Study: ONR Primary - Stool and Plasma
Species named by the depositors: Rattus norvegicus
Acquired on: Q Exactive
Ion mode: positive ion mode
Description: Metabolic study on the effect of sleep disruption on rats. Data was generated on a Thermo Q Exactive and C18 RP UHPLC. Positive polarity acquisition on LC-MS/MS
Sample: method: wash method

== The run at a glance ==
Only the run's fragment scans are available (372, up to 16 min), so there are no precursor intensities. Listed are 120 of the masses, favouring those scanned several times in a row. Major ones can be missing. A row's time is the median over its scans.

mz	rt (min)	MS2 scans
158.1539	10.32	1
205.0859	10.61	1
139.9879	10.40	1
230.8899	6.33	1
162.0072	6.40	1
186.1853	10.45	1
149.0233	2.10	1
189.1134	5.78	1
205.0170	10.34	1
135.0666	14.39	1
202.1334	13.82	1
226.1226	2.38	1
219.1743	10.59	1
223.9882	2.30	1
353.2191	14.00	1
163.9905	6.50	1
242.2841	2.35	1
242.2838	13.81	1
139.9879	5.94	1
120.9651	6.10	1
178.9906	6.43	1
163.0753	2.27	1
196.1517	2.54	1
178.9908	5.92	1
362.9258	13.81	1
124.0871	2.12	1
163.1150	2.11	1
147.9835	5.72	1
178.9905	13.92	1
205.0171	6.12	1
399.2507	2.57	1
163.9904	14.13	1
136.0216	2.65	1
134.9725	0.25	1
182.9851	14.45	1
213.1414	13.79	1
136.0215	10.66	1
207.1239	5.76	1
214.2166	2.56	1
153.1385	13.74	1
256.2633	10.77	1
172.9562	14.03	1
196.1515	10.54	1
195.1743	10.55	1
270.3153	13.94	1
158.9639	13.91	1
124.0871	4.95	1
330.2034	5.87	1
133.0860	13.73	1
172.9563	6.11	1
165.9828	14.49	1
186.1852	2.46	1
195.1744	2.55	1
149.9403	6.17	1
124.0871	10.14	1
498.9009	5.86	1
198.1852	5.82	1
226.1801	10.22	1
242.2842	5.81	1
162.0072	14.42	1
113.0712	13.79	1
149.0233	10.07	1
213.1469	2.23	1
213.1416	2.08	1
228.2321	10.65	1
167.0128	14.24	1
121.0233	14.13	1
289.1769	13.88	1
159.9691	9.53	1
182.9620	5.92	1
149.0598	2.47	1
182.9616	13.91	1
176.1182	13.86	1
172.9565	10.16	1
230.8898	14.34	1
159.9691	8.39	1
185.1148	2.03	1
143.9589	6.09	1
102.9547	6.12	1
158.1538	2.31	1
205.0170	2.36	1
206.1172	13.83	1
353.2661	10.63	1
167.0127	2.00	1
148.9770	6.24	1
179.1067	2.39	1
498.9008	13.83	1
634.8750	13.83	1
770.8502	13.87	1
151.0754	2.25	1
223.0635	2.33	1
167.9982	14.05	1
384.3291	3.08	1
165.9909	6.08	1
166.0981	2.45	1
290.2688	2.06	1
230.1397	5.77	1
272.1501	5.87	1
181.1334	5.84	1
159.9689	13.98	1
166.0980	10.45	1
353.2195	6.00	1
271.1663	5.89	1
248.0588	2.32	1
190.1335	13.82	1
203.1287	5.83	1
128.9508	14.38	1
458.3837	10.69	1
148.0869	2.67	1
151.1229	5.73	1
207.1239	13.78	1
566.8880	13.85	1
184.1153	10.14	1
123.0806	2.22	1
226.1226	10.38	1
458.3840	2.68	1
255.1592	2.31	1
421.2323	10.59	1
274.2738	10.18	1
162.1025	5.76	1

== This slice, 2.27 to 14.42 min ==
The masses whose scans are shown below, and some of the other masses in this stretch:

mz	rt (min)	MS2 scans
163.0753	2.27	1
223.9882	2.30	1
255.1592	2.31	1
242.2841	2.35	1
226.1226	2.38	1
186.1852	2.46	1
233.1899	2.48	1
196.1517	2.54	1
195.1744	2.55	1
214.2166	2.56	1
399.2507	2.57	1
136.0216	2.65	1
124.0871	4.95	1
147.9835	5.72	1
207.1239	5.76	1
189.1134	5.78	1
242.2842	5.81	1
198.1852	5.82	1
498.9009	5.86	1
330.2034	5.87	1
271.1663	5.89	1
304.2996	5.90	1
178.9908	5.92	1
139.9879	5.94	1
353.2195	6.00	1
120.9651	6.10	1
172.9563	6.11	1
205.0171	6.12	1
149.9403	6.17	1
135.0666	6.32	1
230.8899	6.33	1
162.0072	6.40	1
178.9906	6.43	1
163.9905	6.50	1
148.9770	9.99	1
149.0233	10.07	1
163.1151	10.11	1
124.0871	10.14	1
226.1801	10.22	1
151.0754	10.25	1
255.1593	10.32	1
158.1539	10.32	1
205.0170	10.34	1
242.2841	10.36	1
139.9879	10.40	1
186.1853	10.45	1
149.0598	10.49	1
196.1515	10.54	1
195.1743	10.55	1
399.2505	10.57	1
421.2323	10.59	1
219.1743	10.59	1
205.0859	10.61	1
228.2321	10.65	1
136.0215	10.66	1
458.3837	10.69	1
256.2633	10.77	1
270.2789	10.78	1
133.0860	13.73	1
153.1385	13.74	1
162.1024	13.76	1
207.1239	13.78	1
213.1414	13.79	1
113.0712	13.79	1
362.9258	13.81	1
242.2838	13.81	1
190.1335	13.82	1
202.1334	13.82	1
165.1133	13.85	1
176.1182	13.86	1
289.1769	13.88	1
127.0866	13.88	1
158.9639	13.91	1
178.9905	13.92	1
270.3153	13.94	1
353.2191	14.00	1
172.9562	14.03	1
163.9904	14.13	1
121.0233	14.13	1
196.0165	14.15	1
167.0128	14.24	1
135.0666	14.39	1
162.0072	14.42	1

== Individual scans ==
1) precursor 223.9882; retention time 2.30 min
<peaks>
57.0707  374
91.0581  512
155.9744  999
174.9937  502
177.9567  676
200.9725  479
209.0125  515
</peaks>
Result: Reads as inorganic or metal-containing ion. This scan alone may not settle the call. Confidence 0.78.

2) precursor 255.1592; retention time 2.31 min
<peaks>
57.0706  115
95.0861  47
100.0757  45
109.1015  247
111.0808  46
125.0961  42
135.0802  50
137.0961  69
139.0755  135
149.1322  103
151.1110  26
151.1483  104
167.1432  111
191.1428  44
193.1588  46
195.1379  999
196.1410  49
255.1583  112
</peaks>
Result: Mass differences fit C2H4O2 to 195.1379, C6H10O4 to 109.1015. Likely formula C14H22O4 ([M+H]+, ion C14H23O4+). Confidence 0.90.

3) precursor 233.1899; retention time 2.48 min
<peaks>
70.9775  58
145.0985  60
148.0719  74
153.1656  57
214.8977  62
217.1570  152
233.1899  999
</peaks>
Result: Composition C16H25O+; not identified further. This scan alone may not settle the call.

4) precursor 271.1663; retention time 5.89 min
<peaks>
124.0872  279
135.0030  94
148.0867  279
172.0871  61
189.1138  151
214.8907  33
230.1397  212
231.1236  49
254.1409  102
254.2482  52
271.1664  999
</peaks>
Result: Assigned product ions: 230.1397 C12H16N5+, 148.0867 C8H10N3+, 124.0872 C6H10N3+. Best ion formula, uncertain: C14H19N6+. Confidence 0.58.

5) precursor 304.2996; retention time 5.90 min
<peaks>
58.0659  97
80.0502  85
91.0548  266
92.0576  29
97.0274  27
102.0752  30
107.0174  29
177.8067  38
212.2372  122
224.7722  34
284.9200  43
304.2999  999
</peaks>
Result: Assigned product ions: 212.2372 C14H30N+, 91.0548 C7H7+, 58.0659 C3H8N+. [M]+ of C21H38N: Benzododecinium, CCCCCCCCCCCC[N+](C)(C)Cc1ccccc1, or an isomer much like it. Confidence 0.91. Likely class: Benzene and substituted derivatives.
Ranked candidates for C21H38N [M]+:
  Benzododecinium, CCCCCCCCCCCC[N+](C)(C)Cc1ccccc1 0.46
  something else 0.54

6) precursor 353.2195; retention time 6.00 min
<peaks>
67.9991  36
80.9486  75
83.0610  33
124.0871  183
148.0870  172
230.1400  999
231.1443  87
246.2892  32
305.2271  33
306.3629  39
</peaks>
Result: No confident match or formula.

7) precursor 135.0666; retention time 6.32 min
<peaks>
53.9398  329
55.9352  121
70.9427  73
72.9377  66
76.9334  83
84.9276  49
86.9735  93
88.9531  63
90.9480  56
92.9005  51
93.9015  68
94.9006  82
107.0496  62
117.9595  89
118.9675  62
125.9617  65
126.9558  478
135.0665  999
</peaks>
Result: Reads as inorganic or metal-containing ion. Confidence 0.80.

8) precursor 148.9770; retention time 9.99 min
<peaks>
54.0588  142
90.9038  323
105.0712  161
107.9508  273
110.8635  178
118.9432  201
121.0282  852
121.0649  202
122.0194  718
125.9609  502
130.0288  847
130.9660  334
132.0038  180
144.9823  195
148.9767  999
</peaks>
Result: Reads as inorganic or metal-containing ion. Confidence 0.80.

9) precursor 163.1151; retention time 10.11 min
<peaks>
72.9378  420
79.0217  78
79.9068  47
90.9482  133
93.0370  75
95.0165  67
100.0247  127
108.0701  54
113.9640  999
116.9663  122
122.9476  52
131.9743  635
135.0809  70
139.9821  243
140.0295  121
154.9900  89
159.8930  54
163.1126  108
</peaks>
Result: Best ion formula, uncertain: C8H19OS+. The call may need more than this one scan. Much of the strong signal is not assigned to this ion.

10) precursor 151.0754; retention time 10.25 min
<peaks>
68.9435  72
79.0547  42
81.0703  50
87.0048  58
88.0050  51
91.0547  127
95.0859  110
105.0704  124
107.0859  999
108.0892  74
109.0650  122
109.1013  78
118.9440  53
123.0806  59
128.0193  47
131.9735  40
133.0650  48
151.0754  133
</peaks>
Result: Assigned product ions: 107.0859 C8H11+, 105.0704 C8H9+, 91.0547 C7H7+. Likely formula C9H10O2 ([M+H]+, ion C9H11O2+). Confidence 0.94. Likely class: Benzene and substituted derivatives.
Ranked candidates for C9H10O2 [M+H]+:
  3,4-Dimethylbenzoic acid, Cc1ccc(C(=O)O)cc1C 0.11
  Hydrocinnamic acid, O=C(O)CCc1ccccc1 0.09
  3,5-dimethylbenzoic acid, Cc1cc(C)cc(C(=O)O)c1 0.08
  2,3-dimethylbenzoic acid, Cc1cccc(C(=O)O)c1C 0.07
  2,4-dimethylbenzoic acid, Cc1ccc(C(=O)O)c(C)c1 0.05
  something else 0.60

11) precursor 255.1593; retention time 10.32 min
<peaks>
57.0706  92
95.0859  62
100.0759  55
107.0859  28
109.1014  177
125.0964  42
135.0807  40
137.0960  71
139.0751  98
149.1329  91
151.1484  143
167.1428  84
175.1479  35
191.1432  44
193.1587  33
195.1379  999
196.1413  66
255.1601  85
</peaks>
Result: Assigned ions: 195.1379 C12H19O2+, 151.1484 C11H19+, 139.0751 C8H11O2+, 109.1014 C8H13+. Likely formula C14H22O4 ([M+H]+, ion C14H23O4+). Confidence 0.91.

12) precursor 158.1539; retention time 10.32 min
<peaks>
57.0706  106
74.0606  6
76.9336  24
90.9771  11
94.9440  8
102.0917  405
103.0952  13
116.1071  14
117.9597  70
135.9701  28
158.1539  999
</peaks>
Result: Peaks explained: 102.0917 C5H12NO+, 57.0706 C4H9+. Likely formula C9H19NO ([M+H]+, ion C9H20NO+). Confidence 0.96.

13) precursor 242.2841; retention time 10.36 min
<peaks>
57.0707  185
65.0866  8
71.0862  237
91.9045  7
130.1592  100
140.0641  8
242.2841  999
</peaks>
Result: Assigned ions: 71.0862 C5H11+, 57.0707 C4H9+. Composition C16H36N+; not identified further. Confidence 1.00. Likely class: Organonitrogen compounds.

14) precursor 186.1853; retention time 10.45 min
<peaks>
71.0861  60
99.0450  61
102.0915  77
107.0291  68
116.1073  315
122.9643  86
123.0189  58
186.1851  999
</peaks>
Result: Peaks explained: 116.1073 C6H14NO+, 102.0915 C5H12NO+, 71.0861 C5H11+. Likely formula C11H23NO ([M+H]+, ion C11H24NO+). Confidence 0.97.
Ranked candidates for C11H23NO [M+H]+:
  N-[(2S)-2-methylbutyl]hexanamide, CCCCCC(=O)NCC(C)CC 0.09
  CCC(C)CNC(=O)C(C)C(C)C (in silico) 0.06
  3-methyl-N-(2-methylbutyl)pentanamide, CCC(C)CNC(=O)CC(C)CC 0.04
  N-pentylhexanamide, CCCCCNC(=O)CCCCC 0.03
  something else 0.78

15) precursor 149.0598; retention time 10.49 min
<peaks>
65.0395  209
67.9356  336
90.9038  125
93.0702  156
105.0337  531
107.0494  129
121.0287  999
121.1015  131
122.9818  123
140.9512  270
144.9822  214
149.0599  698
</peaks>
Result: Peaks explained: 121.0287 C7H5O2+, 105.0337 C7H5O+, 93.0702 C7H9+, 65.0395 C5H5+. Composition C9H9O2+; not identified further. Confidence 0.99.

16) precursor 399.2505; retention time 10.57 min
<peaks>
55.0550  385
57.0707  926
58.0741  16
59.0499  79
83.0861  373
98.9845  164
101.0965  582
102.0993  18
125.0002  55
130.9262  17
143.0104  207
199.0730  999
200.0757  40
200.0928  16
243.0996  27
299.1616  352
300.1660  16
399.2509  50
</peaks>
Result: [M+H]+ of C18H39O7P: Tri(butoxyethyl)phosphate, CCCCOCCOP(=O)(OCCOCCCC)OCCOCCCC, or an isomer much like it. Confidence 0.96. Likely class: Organic phosphoric acids and derivatives.
Ranked candidates for C18H39O7P [M+H]+:
  Tri(butoxyethyl)phosphate, CCCCOCCOP(=O)(OCCOCCCC)OCCOCCCC 0.48
  something else 0.52

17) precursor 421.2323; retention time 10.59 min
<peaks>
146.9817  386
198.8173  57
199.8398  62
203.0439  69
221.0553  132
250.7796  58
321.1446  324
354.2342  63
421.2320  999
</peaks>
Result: Comes out with scan 16, and together they fit one molecule, C18H39O7P, as [M+H]+ there and [M+Na]+ here. That would make the ion C18H39NaO7P+.

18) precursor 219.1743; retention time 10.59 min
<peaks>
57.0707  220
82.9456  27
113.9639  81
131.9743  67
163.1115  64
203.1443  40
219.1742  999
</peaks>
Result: Peaks explained: 203.1443 C14H19O+, 163.1115 C11H15O+, 57.0707 C4H9+. Likely formula C15H22O ([M+H]+, ion C15H23O+). Confidence 0.93.
Ranked candidates for C15H22O [M+H]+:
  3,5-Di-tert-butylbenzaldehyde, CC(C)(C)c1cc(C=O)cc(C(C)(C)C)c1 0.48
  C=C1C=C(C(C)(C)C)C(=O)C(C(C)(C)C)=C1 0.05
  something else 0.47

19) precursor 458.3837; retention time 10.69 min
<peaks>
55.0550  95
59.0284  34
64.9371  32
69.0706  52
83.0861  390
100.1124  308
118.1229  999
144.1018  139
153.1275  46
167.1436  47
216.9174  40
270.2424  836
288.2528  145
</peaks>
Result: Assigned ions: 270.2424 C16H32NO2+, 118.1229 C6H16NO+, 83.0861 C6H11+. Composition C26H52NO5+; not identified further. Confidence 1.00. Likely class: Fatty Acyls.

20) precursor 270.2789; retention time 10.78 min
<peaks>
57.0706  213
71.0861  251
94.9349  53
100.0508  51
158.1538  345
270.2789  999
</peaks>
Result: Likely formula C17H35NO ([M+H]+, ion C17H36NO+). Confidence 0.97.
Ranked candidates for C17H35NO [M+H]+:
  N,N-bis(2-ethylhexyl)formamide, CCCCC(CC)CN(C=O)CC(CC)CCCC 0.16
  N,N-dioctylformamide, CCCCCCCCN(C=O)CCCCCCCC 0.06
  N-octylnonanamide, CCCCCCCCNC(=O)CCCCCCCC 0.04
  something else 0.74

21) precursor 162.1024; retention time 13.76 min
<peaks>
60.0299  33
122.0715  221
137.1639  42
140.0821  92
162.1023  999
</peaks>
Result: Likely formula C9H11N3 ([M+H]+, ion C9H12N3+). Confidence 0.93.

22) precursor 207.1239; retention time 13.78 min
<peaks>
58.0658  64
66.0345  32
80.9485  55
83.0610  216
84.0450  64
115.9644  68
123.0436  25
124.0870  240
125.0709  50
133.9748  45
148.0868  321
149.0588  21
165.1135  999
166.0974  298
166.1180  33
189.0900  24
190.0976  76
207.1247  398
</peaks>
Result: Fragments: 166.0974 C8H12N3O+, 165.1135 C8H13N4+, 148.0868 C8H10N3+, 124.0870 C6H10N3+. Composition C10H15N4O+; not identified further. Confidence 0.95.

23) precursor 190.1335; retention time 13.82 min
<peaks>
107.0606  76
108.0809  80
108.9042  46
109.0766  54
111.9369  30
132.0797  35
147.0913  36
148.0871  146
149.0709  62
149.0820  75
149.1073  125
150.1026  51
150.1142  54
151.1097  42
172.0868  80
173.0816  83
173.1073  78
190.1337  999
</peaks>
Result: Mass differences fit NH3 to 173.1073, C3H6 to 148.0871. Fragment formulas: 173.1073 C11H13N2+, 149.1073 C9H13N2+, 148.0871 C8H10N3+, 109.0766 C6H9N2+, 108.0809 C7H10N+, 107.0606 C6H7N2+. Best ion formula, uncertain: C11H16N3+. Confidence 0.51.

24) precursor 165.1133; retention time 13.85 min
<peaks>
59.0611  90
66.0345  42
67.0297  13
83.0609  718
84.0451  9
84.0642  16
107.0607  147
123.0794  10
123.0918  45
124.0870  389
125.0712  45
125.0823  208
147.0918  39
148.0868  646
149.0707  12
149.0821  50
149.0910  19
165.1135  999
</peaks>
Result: Assigned product ions: 148.0868 C8H10N3+, 125.0823 C5H9N4+, 124.0870 C6H10N3+, 107.0607 C6H7N2+, 83.0609 C4H7N2+, 59.0611 C2H7N2+. Composition C8H13N4+; not identified further. Confidence 1.00.

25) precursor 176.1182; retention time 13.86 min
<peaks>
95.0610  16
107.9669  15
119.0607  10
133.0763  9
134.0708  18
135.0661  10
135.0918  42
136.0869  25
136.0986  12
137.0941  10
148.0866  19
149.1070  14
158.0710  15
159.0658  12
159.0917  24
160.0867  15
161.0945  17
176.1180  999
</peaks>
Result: Assigned ions: 159.0917 C10H11N2+, 136.0869 C7H10N3+, 135.0918 C8H11N2+. Composition C10H14N3+; not identified further. Confidence 0.99.

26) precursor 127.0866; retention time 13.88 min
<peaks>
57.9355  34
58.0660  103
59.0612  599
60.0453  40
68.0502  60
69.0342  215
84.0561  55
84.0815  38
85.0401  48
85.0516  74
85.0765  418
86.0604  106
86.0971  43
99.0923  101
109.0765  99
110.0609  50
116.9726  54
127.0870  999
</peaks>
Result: Assigned product ions: 99.0923 C5H11N2+, 86.0604 C4H8NO+, 85.0765 C4H9N2+, 69.0342 C4H5O+, 59.0612 C2H7N2+, 58.0660 C3H8N+. Likely formula C6H10N2O ([M+H]+, ion C6H11N2O+). Confidence 0.91.
Ranked candidates for C6H10N2O [M+H]+:
  2,4-dimethyl-4,5-dihydro-1H-pyrimidin-6-one, CC1=NC(C)CC(=O)N1 0.28
  2-methyl-1,4,5,6-tetrahydro-1,3-diazepin-7-one, CC1=NCCCC(=O)N1 0.06
  something else 0.66

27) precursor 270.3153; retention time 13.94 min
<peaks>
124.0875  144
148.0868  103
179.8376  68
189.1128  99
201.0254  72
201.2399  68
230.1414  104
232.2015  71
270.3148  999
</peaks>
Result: Best ion formula, uncertain: C18H40N+.

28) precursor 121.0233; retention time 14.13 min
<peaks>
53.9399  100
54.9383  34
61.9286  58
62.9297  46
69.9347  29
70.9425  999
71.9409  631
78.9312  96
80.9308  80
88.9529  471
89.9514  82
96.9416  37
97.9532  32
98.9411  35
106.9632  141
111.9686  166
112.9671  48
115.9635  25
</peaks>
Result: Reads as inorganic or metal-containing ion. Confidence 0.80.

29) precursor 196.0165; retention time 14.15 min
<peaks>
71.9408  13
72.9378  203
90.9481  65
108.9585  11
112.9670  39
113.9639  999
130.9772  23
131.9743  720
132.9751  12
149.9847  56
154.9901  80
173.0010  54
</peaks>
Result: Reads as inorganic or metal-containing ion. Confidence 0.80.

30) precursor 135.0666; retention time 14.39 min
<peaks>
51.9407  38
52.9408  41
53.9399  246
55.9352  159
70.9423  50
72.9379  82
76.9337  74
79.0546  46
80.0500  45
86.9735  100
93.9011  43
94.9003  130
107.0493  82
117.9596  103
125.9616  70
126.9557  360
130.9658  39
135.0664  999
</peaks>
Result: Reads as inorganic or metal-containing ion. Confidence 0.80.

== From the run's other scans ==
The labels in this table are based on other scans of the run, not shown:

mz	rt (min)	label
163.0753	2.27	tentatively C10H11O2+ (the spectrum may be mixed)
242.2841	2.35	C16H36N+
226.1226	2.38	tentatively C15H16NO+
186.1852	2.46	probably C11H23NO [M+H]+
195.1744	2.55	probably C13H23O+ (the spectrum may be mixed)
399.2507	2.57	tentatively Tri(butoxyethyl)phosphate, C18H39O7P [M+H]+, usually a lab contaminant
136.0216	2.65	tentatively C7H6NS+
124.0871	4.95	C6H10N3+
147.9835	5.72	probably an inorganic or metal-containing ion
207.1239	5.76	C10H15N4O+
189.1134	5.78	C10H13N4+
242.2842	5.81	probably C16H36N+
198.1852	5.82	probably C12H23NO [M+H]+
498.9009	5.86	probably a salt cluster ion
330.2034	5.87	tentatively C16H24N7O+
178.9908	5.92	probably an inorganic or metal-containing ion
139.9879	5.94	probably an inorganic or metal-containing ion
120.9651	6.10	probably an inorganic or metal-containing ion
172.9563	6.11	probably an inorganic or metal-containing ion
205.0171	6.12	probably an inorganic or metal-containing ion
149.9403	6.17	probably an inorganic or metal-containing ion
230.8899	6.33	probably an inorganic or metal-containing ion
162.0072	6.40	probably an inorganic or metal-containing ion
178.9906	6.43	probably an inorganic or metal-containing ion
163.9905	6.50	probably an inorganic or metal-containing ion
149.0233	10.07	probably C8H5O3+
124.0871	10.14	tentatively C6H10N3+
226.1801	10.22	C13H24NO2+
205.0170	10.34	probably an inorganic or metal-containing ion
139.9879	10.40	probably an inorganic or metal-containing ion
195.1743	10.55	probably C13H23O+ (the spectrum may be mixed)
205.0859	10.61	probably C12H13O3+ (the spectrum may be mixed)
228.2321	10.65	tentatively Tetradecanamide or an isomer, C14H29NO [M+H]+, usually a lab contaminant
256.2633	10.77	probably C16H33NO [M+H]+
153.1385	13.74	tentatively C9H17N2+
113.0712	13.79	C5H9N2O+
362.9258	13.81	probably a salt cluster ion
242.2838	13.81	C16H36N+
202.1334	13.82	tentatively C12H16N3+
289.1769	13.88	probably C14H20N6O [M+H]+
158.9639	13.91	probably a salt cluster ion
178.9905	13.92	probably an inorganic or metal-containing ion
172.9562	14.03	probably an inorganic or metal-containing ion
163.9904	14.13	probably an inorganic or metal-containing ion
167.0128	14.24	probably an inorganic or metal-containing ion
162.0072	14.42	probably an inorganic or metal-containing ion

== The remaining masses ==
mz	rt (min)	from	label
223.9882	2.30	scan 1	probably an inorganic or metal-containing ion
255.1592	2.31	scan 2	probably C14H22O4 [M+H]+
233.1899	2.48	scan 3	probably C16H25O+
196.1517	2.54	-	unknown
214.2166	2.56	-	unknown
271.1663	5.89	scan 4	tentatively C14H19N6+
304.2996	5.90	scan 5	Benzododecinium or an isomer, C21H38N [M]+, usually a lab contaminant
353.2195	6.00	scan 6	unknown
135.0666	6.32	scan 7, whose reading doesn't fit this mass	unknown
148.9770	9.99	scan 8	probably an inorganic or metal-containing ion
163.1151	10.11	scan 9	tentatively C8H19OS+ (the spectrum may be mixed)
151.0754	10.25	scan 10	probably C9H10O2 [M+H]+
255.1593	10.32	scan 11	probably C14H22O4 [M+H]+
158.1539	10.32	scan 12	probably C9H19NO [M+H]+
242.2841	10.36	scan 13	C16H36N+
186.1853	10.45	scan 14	probably C11H23NO [M+H]+
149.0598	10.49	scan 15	C9H9O2+
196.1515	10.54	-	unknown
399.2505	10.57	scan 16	Tri(butoxyethyl)phosphate or an isomer, C18H39O7P [M+H]+, usually a lab contaminant
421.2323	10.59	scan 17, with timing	probably [M+Na]+ of the molecule that gives 399.2505 (Tri(butoxyethyl)phosphate or an isomer), usually a lab contaminant
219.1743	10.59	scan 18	probably C15H22O [M+H]+
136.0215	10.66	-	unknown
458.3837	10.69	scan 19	C26H52NO5+
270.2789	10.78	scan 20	probably C17H35NO [M+H]+
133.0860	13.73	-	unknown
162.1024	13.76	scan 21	probably C9H11N3 [M+H]+
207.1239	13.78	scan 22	C10H15N4O+
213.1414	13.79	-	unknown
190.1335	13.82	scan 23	tentatively C11H16N3+
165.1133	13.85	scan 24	C8H13N4+
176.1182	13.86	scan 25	C10H14N3+
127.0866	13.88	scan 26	probably C6H10N2O [M+H]+
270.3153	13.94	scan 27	tentatively C18H40N+
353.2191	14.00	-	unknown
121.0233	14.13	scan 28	probably an inorganic or metal-containing ion
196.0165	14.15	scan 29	probably an inorganic or metal-containing ion
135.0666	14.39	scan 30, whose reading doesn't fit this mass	unknown

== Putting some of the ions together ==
- At 10.57 min, 2 masses probably come from one molecule, Tri(butoxyethyl)phosphate or an isomer (C18H39O7P), usually a lab contaminant: 399.2505 [M+H]+ and 421.2323 [M+Na]+.